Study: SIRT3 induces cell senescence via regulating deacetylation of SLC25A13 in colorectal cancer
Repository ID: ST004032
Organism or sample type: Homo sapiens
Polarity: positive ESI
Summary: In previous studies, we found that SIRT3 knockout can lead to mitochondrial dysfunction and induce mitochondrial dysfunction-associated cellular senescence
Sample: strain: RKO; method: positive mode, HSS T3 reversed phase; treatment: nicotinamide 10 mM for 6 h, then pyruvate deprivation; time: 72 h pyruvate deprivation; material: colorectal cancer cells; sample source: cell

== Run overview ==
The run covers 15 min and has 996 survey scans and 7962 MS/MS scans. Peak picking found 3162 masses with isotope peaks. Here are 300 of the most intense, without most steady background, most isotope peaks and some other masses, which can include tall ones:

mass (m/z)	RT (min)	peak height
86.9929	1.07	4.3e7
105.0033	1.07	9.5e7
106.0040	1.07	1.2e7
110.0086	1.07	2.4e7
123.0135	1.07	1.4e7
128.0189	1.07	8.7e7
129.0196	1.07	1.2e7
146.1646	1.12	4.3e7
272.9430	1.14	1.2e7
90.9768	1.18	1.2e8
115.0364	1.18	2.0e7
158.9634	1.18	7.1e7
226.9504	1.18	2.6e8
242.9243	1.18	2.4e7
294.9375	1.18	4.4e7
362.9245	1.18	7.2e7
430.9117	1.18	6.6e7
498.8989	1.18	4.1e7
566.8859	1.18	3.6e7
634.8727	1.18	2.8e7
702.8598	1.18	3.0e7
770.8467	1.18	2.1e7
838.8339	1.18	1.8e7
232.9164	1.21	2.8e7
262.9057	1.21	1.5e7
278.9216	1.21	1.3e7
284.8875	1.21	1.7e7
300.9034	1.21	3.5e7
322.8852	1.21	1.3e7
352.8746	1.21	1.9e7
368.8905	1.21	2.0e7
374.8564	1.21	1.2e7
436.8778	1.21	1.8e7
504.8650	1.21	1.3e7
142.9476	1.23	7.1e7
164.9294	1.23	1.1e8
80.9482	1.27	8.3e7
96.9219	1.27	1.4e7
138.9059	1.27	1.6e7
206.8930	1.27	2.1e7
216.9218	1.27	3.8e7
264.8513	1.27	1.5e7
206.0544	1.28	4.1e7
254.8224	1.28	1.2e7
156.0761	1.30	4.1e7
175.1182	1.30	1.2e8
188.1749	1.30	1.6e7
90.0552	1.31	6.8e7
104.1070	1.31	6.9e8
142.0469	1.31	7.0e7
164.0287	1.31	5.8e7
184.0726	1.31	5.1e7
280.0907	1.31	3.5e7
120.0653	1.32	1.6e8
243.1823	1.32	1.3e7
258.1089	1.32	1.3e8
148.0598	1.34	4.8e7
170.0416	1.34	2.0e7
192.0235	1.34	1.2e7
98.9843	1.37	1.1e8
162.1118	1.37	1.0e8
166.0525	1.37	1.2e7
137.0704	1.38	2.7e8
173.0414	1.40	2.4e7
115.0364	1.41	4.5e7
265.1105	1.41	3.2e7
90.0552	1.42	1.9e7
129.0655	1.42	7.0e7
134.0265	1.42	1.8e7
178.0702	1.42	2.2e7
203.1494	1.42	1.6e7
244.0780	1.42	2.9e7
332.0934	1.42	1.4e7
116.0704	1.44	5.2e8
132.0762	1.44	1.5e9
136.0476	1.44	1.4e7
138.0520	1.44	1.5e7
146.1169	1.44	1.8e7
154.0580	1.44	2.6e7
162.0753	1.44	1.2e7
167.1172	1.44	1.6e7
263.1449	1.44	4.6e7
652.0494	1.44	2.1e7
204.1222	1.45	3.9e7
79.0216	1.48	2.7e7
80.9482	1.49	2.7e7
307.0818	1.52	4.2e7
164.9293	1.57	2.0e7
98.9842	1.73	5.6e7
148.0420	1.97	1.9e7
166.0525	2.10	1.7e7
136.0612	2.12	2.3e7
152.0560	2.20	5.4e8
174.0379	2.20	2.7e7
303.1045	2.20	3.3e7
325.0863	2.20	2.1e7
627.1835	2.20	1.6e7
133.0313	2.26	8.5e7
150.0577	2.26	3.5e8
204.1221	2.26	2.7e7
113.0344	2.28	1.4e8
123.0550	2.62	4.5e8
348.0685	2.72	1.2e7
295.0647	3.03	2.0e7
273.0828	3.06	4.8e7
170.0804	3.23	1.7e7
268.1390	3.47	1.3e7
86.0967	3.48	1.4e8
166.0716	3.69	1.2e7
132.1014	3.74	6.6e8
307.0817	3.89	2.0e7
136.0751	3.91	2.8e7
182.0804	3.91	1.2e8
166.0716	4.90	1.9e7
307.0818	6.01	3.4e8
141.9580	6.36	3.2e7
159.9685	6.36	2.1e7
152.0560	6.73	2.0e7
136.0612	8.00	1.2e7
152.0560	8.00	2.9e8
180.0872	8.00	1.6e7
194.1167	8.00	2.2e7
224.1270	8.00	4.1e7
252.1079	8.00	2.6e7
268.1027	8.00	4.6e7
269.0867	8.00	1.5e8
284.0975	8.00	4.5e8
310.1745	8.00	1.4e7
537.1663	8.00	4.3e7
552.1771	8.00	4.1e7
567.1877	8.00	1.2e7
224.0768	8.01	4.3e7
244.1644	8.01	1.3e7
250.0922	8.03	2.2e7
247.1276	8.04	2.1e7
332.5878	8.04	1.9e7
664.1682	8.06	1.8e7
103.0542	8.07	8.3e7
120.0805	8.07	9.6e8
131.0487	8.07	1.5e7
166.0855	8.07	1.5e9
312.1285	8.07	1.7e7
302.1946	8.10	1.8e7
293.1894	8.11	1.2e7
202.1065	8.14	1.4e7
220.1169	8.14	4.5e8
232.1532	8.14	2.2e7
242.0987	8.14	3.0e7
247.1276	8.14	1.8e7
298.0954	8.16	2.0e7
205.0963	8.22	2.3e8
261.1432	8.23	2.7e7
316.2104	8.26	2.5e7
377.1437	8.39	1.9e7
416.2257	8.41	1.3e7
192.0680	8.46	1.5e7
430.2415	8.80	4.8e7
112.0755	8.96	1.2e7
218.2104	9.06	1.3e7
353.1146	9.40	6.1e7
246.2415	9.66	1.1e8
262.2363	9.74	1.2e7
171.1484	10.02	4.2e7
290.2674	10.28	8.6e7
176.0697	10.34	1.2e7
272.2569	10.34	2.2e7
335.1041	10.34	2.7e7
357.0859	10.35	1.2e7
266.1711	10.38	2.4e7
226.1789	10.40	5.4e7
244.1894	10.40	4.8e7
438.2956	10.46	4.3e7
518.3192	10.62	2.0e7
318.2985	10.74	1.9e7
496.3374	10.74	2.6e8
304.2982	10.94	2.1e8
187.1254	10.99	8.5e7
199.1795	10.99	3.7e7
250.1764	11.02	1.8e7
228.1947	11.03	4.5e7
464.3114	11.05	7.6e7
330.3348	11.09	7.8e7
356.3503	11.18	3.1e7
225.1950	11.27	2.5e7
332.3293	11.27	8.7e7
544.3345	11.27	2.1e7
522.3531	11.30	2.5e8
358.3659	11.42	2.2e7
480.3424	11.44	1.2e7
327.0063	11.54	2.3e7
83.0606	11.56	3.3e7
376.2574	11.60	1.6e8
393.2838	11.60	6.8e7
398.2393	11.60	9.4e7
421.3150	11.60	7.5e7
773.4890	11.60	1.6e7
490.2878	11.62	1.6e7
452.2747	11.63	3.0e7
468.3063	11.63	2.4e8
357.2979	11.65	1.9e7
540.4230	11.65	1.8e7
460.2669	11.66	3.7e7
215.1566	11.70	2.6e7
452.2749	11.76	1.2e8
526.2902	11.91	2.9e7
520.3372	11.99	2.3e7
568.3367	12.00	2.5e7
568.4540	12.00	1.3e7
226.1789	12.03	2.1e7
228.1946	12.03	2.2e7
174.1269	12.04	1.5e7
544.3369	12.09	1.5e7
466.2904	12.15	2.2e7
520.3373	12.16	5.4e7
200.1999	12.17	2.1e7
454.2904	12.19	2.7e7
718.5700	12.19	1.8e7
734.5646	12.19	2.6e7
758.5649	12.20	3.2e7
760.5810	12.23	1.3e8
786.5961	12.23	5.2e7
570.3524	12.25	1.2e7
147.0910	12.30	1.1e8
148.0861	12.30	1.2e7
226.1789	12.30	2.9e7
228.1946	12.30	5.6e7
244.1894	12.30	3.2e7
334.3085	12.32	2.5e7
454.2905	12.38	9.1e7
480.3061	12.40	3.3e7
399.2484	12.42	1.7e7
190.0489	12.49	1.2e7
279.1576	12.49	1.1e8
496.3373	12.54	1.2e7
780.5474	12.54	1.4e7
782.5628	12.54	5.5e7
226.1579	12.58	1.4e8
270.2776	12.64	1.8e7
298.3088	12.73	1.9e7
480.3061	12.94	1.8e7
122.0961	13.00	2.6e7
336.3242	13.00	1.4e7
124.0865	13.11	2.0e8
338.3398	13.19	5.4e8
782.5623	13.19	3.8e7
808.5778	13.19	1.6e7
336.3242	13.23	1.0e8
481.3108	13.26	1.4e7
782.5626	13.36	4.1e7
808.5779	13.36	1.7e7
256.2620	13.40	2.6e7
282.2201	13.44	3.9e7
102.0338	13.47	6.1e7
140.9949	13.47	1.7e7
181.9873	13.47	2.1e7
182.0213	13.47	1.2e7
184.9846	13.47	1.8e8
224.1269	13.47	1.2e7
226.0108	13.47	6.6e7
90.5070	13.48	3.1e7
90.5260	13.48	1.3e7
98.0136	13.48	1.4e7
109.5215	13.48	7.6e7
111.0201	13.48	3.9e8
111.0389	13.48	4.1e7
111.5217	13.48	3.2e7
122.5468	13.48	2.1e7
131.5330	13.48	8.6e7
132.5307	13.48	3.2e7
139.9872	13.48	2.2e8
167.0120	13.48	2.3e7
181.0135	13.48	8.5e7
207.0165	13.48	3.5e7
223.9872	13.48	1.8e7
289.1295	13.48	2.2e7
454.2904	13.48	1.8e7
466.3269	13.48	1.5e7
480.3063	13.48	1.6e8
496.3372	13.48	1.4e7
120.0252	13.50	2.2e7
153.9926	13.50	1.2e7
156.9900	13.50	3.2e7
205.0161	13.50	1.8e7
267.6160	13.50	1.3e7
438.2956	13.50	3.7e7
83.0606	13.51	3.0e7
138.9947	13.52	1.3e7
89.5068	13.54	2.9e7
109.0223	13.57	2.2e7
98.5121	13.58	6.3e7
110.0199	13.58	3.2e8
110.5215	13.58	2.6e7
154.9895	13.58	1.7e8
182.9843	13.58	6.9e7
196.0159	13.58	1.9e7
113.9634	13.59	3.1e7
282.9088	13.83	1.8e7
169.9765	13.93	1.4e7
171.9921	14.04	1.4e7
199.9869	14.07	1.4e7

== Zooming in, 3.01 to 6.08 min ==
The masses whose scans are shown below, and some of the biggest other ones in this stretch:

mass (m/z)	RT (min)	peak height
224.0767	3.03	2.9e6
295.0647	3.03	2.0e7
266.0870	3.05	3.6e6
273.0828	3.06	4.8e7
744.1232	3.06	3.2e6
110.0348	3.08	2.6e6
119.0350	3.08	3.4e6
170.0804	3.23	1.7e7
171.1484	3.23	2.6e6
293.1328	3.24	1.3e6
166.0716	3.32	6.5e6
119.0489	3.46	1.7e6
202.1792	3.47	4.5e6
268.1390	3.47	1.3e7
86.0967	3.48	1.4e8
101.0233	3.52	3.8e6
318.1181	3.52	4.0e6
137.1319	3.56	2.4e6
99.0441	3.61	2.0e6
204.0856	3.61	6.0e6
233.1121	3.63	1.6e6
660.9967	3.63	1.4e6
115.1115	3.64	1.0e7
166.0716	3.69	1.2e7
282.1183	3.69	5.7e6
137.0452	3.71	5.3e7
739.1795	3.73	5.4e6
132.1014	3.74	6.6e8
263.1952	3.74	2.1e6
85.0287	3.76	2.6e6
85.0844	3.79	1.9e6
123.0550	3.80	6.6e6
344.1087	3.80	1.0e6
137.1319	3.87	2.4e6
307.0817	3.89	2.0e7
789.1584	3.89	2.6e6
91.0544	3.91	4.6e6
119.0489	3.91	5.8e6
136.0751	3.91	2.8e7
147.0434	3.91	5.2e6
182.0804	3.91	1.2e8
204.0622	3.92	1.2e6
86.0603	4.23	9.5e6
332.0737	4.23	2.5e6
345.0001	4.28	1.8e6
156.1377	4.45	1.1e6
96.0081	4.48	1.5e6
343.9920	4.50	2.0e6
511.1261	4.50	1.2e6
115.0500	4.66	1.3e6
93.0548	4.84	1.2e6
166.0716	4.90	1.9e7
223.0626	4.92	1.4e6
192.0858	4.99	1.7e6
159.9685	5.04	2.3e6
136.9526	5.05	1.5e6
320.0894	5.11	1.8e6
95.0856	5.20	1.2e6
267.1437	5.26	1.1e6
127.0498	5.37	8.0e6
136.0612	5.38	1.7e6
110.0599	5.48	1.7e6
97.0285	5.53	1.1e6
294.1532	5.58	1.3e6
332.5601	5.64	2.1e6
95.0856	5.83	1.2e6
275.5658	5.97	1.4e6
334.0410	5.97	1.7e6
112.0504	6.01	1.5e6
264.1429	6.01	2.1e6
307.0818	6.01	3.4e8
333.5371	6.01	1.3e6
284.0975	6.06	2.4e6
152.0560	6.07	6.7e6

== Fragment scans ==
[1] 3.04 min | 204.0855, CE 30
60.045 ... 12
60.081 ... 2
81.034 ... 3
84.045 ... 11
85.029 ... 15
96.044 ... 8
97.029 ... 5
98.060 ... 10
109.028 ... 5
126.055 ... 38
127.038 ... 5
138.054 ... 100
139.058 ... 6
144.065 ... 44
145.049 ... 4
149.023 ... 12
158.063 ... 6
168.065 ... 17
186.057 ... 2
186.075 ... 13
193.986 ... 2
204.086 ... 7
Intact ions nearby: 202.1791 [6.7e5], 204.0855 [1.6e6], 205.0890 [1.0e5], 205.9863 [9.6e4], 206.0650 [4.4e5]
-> Composition C8H14NO5+; not identified further. (p = 1.00). Class: Organooxygen compounds.
Fragment ions: 204.086: C8H14NO5+ (precursor); 186.075: C8H12NO4+ (loss of H2O); 168.065: C8H10NO3+ (loss of 2 H2O); 144.065: C6H10NO3+ (loss of C2H4O2); 138.054: C7H8NO2+; 127.038: C6H7O3+ (loss of C2H7NO2); 126.055: C6H8NO2+ (loss of C2H6O3); 109.028: C6H5O2+; 98.060: C5H8NO+ (loss of C3H6O4); 97.029: C5H5O2+ (loss of C3H9NO3); 96.044: C5H6NO+ (loss of C3H8O4); 85.029: C4H5O2+ (loss of C4H9NO3); 84.045: C4H6NO+ (loss of C4H8O4); 60.045: C2H6NO+ (loss of C6H8O4)

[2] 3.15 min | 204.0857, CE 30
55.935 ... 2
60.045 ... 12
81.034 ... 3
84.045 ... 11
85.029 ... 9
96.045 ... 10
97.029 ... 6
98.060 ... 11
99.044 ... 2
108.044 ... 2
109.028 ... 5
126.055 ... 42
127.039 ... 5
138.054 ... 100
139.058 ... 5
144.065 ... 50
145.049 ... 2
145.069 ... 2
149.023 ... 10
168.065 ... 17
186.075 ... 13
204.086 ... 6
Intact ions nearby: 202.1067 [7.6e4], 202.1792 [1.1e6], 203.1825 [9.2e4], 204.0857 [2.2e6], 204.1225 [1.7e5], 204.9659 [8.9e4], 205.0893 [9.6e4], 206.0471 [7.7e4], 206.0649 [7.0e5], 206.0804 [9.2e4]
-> Composition C8H14NO5+; not identified further. (p = 1.00). Class: Organooxygen compounds.
Fragment ions: 204.086: C8H14NO5+ (precursor); 186.075: C8H12NO4+ (loss of H2O); 168.065: C8H10NO3+ (loss of 2 H2O); 144.065: C6H10NO3+ (loss of C2H4O2); 138.054: C7H8NO2+; 127.039: C6H7O3+ (loss of C2H7NO2); 126.055: C6H8NO2+ (loss of C2H6O3); 109.028: C6H5O2+; 98.060: C5H8NO+ (loss of C3H6O4); 97.029: C5H5O2+ (loss of C3H9NO3); 96.045: C5H6NO+ (loss of C3H8O4); 85.029: C4H5O2+ (loss of C4H9NO3); 84.045: C4H6NO+ (loss of C4H8O4); 60.045: C2H6NO+ (loss of C6H8O4)

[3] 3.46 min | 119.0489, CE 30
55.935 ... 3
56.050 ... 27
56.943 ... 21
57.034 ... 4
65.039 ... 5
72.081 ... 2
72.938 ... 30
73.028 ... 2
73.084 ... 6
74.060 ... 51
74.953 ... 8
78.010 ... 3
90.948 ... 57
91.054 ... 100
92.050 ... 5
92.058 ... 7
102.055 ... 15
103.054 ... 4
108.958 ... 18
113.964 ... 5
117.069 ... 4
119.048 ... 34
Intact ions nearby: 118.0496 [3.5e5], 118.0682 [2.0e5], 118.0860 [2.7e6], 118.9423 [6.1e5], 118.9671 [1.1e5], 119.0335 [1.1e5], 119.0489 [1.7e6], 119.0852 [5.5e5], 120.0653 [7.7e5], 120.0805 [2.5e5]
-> Best ion formula, uncertain: C8H7O+. May be an in-source fragment.

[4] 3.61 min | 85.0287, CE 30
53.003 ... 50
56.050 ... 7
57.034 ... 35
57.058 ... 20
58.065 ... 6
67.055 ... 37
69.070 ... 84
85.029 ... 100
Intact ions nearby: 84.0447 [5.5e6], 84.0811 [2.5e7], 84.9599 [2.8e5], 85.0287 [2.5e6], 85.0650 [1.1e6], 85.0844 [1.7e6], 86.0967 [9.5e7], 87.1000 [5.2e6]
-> Precursor loses CO to 57.034, CH4O to 53.003. By mass alone: 57.034 C3H5O+. No formula scored well. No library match. The spectrum may be mixed.

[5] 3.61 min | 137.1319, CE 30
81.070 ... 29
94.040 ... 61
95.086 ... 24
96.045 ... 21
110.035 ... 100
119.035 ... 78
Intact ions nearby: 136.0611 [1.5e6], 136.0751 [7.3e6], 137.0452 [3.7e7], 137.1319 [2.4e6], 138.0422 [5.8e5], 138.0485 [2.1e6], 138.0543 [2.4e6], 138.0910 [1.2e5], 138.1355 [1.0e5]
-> Best ion formula, uncertain: C10H17+. The spectrum may be mixed.

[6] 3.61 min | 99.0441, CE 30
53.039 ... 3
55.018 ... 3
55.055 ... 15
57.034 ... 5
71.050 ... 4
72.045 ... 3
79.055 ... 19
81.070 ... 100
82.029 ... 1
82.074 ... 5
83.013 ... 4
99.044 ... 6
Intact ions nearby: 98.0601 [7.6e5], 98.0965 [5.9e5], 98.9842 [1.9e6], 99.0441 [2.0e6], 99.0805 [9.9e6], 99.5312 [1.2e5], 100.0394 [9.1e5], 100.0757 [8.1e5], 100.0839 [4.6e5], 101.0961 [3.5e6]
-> Ion C5H7O2+, likely [M+H]+ of C5H6O2; structure open. Much of the strong signal is not assigned to this ion. The spectrum may be mixed.

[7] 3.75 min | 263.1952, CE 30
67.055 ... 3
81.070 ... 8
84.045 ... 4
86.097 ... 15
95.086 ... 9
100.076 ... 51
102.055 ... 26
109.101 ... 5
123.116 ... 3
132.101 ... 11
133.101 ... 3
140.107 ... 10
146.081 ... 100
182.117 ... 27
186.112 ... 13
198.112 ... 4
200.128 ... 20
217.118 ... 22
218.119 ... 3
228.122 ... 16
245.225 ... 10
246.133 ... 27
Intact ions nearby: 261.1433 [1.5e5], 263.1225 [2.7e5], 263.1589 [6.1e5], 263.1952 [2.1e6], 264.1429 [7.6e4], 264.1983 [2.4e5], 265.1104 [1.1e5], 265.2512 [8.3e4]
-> Best ion formula, uncertain: C12H27N2O4+. (p = 0.84). Class: Carboxylic acids and derivatives.
Fragment ions: 200.128: C10H18NO3+; 186.112: C9H16NO3+; 182.117: C10H16NO2+; 146.081: C6H12NO3+ (loss of C6H15NO); 140.107: C8H14NO+; 132.101: C6H14NO2+ (loss of C6H13NO2); 109.101: C8H13+; 102.055: C4H8NO2+ (loss of C8H19NO2); 100.076: C5H10NO+ (loss of C7H17NO3); 95.086: C7H11+; 86.097: C5H12N+ (loss of C7H15NO4); 81.070: C6H9+
Possible structures for C12H26N2O4 [M+H]+ (probability): 11% 1,4,10,13-Tetraoxa-7,16-diazacyclooctadecane, C1COCCOCCNCCOCCOCCN1; 89% something else

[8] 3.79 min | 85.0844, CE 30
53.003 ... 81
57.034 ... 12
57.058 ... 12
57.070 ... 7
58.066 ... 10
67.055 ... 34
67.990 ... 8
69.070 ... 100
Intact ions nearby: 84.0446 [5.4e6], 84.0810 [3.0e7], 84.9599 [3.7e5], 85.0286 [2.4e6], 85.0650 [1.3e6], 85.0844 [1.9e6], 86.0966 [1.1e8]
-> No formula scored well. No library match. The spectrum may be mixed.

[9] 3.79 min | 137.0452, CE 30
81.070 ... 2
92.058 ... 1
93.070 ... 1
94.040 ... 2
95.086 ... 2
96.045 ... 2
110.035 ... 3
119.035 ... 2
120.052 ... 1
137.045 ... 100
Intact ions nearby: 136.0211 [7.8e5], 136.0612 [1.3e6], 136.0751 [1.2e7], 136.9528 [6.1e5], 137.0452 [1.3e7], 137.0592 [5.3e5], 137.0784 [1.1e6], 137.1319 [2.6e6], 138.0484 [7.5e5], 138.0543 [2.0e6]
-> [M+H]+ of C5H4N4O; a weak lead is Hypoxanthine, Oc1ncnc2nc[nH]c12 or something close to it.

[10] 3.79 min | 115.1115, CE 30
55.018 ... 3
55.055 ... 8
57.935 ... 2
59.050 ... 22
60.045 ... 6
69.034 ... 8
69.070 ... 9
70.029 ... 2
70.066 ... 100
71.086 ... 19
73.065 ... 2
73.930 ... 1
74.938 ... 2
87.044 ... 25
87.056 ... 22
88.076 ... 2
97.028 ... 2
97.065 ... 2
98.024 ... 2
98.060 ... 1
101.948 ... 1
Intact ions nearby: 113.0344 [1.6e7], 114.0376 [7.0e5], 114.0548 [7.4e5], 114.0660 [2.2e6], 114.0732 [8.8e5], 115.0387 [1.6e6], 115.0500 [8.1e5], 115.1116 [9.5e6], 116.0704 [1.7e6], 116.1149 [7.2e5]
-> Precursor loses C4H8 to 59.050. By mass alone: 71.086 C5H11+, 70.066 C4H8N+. Often a marker: 70.066 (proline immonium); isomers are possible. No formula scored well. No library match.

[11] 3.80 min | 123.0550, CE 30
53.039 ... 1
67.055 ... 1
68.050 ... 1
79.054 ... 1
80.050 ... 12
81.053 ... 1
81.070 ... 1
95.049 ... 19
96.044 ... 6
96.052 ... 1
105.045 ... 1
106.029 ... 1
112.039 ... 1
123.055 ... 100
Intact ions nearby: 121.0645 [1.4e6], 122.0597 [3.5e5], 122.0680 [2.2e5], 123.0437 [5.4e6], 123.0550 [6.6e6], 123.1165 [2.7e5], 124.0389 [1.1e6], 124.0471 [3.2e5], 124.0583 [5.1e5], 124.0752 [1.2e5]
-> Composition C6H7N2O+; not identified further.

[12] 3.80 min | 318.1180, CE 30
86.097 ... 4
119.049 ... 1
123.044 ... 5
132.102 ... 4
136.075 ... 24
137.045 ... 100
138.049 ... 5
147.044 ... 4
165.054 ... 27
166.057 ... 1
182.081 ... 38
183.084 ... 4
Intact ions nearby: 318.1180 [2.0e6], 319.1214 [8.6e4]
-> Formula candidates: C14H24NO3S2+, score 0.68; C14H16N5O4+, score 0.32. Top candidate: [M+H]+ of C14H23NO3S2. Under C14H24NO3S2+: peaks explained: 182.081 C9H12NO3+, 165.054 C9H9O3+, 137.045 C5H13S2+, 136.075 C8H10NO+, 132.102 C6H14NO2+, 123.044 C7H7O2+. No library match.

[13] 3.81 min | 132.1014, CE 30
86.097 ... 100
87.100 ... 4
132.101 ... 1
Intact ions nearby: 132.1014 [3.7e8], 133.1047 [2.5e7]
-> [M+H]+ of C6H13NO2; a weak lead is Leucine, CC(C)CC(N)C(=O)O or something close to it. (p = 0.56). Class: Carboxylic acids and derivatives.
Fragment ions: 132.101: C6H14NO2+ (precursor); 86.097: C5H12N+ (loss of CH2O2)

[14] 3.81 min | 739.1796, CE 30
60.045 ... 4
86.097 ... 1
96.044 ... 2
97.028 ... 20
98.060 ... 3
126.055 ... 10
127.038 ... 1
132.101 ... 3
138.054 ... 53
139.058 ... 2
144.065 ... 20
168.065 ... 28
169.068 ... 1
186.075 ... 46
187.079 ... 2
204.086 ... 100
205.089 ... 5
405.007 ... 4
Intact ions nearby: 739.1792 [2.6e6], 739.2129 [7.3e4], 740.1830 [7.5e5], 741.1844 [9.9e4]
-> By mass alone: 144.065 C6H10NO3+, 138.054 C7H8NO2+, 126.055 C6H8NO2+, 97.028 C5H5O2+. No formula scored well. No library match.

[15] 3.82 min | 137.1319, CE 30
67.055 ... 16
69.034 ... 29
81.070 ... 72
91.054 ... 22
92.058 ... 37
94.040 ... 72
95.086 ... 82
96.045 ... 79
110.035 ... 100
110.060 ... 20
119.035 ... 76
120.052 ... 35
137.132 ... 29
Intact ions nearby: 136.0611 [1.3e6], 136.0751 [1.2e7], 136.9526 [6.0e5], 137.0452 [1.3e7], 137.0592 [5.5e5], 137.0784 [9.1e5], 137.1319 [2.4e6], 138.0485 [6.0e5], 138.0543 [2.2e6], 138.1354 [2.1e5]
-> Best ion formula, uncertain: C10H17+. The spectrum may be mixed.

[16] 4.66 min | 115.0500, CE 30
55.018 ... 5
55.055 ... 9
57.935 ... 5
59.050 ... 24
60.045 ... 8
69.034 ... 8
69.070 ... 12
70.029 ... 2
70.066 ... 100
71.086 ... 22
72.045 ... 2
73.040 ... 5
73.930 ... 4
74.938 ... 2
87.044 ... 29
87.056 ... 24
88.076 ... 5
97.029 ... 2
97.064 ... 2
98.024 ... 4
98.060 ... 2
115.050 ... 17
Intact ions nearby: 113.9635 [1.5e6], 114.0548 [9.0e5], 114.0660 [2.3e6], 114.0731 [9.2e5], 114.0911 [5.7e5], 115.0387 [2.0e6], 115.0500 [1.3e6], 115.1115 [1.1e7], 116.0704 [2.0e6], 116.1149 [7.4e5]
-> Ion C4H7N2O2+, likely [M+H]+ of C4H6N2O2; structure open. Much of the strong signal is not assigned to this ion. The spectrum may be mixed.

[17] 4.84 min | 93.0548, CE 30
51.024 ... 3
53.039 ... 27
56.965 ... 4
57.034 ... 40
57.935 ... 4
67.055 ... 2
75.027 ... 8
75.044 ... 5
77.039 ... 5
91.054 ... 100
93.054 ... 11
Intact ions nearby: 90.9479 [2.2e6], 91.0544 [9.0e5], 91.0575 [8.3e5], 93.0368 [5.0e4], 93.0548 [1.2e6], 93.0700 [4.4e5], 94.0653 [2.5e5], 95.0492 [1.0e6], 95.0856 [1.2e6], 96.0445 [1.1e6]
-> Precursor loses 2 H2O to 57.034. By mass alone: 75.044 C3H7O2+. No formula scored well. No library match.

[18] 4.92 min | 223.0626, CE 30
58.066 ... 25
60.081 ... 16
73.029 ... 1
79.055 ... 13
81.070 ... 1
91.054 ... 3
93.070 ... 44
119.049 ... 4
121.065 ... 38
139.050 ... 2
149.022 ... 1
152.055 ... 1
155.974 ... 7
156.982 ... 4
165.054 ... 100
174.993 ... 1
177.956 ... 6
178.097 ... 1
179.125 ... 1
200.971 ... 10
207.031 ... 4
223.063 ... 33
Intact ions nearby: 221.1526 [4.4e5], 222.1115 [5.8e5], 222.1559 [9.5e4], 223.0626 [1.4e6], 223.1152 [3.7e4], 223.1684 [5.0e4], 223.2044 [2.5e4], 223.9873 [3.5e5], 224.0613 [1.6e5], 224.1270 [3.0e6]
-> By mass alone: 121.065 C8H9O+, 93.070 C7H9+, 79.055 C6H7+. No formula scored well. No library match.

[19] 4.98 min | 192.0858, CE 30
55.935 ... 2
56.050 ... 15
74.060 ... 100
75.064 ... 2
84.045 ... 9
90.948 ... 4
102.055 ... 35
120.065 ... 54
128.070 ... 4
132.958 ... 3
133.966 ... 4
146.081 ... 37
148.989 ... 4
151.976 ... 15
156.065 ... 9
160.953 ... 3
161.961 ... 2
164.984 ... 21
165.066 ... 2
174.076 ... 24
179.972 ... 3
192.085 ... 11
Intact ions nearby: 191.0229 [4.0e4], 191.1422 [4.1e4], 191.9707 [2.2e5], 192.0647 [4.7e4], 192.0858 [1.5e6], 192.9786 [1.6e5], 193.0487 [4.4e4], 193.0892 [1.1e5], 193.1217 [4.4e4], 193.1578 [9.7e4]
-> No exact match. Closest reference: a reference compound, CC(=O)NC(C(=O)O)C(C)O ([M+H]+ 162.0761), shifted by +30.0106 (+CH2O). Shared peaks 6, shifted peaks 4. Formula C7H13NO5, [M+H]+. The link is tentative.
Fragment ions: 192.085: C7H14NO5+ (precursor); 174.076: C7H12NO4+ (loss of H2O); 156.065: C7H10NO3+ (loss of 2 H2O); 146.081: C6H12NO3+ (loss of CH2O2); 128.070: C6H10NO2+ (loss of CH2O2 + H2O); 120.065: C4H10NO3+ (loss of C3H4O2); 102.055: C4H8NO2+ (loss of C3H6O3); 84.045: C4H6NO+ (loss of C3H8O4); 74.060: C3H8NO+ (loss of C4H6O4); 56.050: C3H6N+ (loss of C4H8O5)

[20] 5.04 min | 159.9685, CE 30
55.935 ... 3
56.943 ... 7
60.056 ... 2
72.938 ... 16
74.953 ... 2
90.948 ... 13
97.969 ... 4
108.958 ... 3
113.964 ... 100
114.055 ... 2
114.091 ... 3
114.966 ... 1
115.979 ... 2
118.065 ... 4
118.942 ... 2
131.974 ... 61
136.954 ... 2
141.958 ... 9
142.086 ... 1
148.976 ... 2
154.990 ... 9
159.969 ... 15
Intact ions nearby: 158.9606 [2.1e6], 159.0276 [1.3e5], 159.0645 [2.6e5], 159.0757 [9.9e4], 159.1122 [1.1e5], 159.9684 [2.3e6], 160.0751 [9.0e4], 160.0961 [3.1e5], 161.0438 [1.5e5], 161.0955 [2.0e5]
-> Likely inorganic or metal-containing ion. (p = 0.80)

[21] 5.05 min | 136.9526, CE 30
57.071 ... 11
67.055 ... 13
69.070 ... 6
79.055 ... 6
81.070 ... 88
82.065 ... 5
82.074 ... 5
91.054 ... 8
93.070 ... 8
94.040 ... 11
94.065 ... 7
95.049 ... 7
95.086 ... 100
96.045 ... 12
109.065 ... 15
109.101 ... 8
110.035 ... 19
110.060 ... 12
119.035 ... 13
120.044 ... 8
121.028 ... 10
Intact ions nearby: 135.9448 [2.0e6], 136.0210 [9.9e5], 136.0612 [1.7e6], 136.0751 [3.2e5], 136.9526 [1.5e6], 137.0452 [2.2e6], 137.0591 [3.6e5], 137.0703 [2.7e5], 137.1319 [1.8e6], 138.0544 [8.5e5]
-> No formula scored well. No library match. The spectrum may be mixed.

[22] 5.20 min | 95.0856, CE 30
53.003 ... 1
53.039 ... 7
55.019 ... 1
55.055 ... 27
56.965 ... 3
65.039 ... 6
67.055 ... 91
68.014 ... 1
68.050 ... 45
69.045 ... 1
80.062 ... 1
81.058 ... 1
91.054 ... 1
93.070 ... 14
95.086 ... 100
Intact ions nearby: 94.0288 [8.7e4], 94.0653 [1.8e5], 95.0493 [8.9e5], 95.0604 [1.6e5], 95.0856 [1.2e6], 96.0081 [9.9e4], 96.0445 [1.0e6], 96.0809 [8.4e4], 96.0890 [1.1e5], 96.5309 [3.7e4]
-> Precursor loses C2H4 to 67.055. By mass alone: 93.070 C7H9+, 67.055 C5H7+, 65.039 C5H5+. No formula scored well. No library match.

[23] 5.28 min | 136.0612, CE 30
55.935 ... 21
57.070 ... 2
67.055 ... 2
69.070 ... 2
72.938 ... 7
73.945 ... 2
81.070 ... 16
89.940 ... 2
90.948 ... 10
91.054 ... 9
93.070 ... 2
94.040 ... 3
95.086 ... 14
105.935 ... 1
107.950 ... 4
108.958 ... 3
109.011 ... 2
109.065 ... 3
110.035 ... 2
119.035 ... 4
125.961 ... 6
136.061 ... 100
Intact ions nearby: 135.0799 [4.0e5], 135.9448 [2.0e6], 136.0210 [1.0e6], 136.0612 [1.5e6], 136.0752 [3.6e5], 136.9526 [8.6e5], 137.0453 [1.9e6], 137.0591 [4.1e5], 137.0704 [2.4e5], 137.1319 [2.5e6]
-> Best ion formula, uncertain: C5H6N5+. The spectrum may be mixed.

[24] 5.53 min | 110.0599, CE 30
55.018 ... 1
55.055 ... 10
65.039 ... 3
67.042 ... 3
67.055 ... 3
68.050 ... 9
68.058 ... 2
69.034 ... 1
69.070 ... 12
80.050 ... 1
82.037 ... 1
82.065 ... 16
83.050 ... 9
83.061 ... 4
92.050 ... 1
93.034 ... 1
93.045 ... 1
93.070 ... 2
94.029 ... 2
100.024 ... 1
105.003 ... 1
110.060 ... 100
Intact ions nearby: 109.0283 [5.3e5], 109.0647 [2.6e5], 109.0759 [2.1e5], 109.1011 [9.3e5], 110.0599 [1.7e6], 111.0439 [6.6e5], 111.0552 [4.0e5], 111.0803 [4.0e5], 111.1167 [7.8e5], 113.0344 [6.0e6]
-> Ion C6H8NO+, likely [M+H]+ of C6H7NO; structure open. (p = 0.72).
Fragment ions: 110.060: C6H8NO+ (precursor); 94.029: C5H4NO+ (loss of CH4); 93.034: C6H5O+ (loss of NH3); 92.050: C6H6N+ (loss of H2O); 83.050: C5H7O+ (loss of HCN); 82.065: C5H8N+ (loss of CO); 80.050: C5H6N+ (loss of CH2O); 69.034: C4H5O+ (loss of C2H3N); 68.050: C4H6N+ (loss of C2H2O); 67.055: C5H7+ (loss of HNCO); 65.039: C5H5+ (loss of CH3NO); 55.055: C4H7+ (loss of C2HNO); 55.018: C3H3O+ (loss of C3H5N)

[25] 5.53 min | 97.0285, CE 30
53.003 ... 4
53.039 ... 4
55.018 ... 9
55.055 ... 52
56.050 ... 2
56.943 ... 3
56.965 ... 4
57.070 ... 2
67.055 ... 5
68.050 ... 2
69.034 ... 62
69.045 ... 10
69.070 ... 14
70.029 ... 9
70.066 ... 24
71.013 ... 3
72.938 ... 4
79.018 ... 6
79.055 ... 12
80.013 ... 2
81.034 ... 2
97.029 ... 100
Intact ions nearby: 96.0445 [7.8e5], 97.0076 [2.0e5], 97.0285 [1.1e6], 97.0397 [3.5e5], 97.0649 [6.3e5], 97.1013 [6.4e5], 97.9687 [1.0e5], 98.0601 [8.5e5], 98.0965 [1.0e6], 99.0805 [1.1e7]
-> Precursor loses CO to 69.034. By mass alone: 79.018 C5H3O+, 69.034 C4H5O+. No formula scored well. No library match. The spectrum may be mixed.

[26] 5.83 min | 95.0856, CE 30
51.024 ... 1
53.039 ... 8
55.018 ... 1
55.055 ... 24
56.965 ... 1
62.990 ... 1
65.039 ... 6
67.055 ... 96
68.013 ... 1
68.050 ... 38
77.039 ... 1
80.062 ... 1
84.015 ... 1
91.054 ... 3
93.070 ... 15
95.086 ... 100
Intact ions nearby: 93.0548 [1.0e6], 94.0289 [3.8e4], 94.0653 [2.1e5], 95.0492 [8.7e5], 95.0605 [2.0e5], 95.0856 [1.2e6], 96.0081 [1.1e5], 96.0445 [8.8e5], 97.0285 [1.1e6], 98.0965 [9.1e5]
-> Precursor loses C2H4 to 67.055. By mass alone: 93.070 C7H9+, 65.039 C5H5+. No formula scored well. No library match.

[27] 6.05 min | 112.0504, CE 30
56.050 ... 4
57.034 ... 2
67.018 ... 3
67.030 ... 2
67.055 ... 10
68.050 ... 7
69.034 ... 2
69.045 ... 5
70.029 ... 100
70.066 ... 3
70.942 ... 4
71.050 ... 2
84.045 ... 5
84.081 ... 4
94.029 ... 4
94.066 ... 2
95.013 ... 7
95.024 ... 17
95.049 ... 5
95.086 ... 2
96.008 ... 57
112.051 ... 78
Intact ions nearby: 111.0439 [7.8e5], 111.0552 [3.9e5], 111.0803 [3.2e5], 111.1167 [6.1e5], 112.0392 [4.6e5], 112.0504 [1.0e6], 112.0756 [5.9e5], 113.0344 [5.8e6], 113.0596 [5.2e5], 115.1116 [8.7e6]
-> Ion C4H6N3O+, likely [M+H]+ of C4H5N3O; structure open. (p = 0.98).
Fragment ions: 112.051: C4H6N3O+ (precursor); 95.024: C4H3N2O+ (loss of NH3); 70.029: C3H4NO+ (loss of CH2N2); 69.045: C3H5N2+ (loss of HNCO)
Possible structures for C4H5N3O [M+H]+ (probability): 28% Isocytosine, Nc1nc(=O)cc[nH]1; 6% 4-amino-5H-pyrimidin-2-one, NC1=NC(=O)N=CC1; 66% something else

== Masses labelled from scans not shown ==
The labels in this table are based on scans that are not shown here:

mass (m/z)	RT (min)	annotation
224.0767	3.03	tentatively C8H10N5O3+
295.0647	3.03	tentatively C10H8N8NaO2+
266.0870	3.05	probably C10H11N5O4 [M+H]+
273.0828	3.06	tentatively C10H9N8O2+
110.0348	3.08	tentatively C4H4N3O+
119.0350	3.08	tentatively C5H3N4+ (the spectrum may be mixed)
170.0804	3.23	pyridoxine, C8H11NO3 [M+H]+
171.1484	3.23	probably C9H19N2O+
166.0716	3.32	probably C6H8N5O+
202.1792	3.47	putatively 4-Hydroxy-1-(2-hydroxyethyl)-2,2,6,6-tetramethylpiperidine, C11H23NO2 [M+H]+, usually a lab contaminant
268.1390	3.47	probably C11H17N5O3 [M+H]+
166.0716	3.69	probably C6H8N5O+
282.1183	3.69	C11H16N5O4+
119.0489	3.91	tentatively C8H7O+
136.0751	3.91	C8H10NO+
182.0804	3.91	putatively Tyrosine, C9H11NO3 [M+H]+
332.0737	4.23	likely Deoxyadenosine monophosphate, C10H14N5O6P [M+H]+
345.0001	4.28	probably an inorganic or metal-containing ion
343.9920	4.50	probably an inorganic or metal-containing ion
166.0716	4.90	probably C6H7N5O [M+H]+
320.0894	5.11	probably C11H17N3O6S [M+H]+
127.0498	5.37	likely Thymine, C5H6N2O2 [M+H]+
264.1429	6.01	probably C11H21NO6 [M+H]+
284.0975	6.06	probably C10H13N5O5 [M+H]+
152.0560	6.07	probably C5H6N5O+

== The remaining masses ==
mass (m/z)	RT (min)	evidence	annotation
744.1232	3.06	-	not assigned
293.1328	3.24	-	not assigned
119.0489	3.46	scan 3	tentatively C8H7O+
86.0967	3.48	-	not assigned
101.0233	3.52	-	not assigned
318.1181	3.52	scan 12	not assigned
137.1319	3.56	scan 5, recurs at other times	tentatively C10H17+ (the spectrum may be mixed) (perhaps background, or a peak's tail)
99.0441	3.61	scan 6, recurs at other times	probably C5H6O2 [M+H]+ (the spectrum may be mixed) (perhaps background, or a peak's tail)
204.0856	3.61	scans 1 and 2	C8H14NO5+
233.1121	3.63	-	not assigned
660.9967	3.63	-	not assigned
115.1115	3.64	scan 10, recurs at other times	not assigned (perhaps background, or a peak's tail)
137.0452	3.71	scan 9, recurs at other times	tentatively Hypoxanthine or an isomer, C5H4N4O [M+H]+ (perhaps background, or a peak's tail)
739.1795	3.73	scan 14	not assigned
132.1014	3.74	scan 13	tentatively Leucine or an isomer, C6H13NO2 [M+H]+
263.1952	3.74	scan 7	tentatively C12H27N2O4+
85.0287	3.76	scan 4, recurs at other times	not assigned (perhaps background, or a peak's tail)
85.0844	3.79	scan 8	not assigned
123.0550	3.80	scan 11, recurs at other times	probably C6H7N2O+ (perhaps background, or a peak's tail)
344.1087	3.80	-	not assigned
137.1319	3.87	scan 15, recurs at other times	tentatively C10H17+ (the spectrum may be mixed) (perhaps background, or a peak's tail)
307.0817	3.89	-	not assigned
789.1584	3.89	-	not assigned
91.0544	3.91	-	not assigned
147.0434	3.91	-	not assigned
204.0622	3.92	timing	probably [M+Na]+ of the molecule that gives 182.0804 (putatively Tyrosine)
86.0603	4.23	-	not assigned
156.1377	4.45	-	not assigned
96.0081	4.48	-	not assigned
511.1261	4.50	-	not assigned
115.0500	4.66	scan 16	probably C4H6N2O2 [M+H]+ (the spectrum may be mixed)
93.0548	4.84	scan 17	not assigned
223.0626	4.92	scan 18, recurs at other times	not assigned (perhaps background, or a peak's tail)
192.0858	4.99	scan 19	probably C7H13NO5 [M+H]+
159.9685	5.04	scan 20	probably an inorganic or metal-containing ion
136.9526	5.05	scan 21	not assigned
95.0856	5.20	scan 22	not assigned
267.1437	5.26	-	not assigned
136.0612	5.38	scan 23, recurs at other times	tentatively C5H6N5+ (the spectrum may be mixed) (perhaps background, or a peak's tail)
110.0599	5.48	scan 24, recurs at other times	probably C6H7NO [M+H]+ (perhaps background, or a peak's tail)
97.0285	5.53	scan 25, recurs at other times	not assigned (perhaps background, or a peak's tail)
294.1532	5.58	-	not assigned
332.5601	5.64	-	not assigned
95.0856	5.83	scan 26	not assigned
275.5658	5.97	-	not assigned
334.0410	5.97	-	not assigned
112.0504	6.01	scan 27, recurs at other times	probably C4H5N3O [M+H]+ (perhaps background, or a peak's tail)
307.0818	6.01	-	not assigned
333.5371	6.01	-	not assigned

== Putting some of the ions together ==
- At 3.91 min, 2 masses probably come from one molecule, putatively Tyrosine (C9H11NO3): 182.0804 [M+H]+ and 204.0622 [M+Na]+.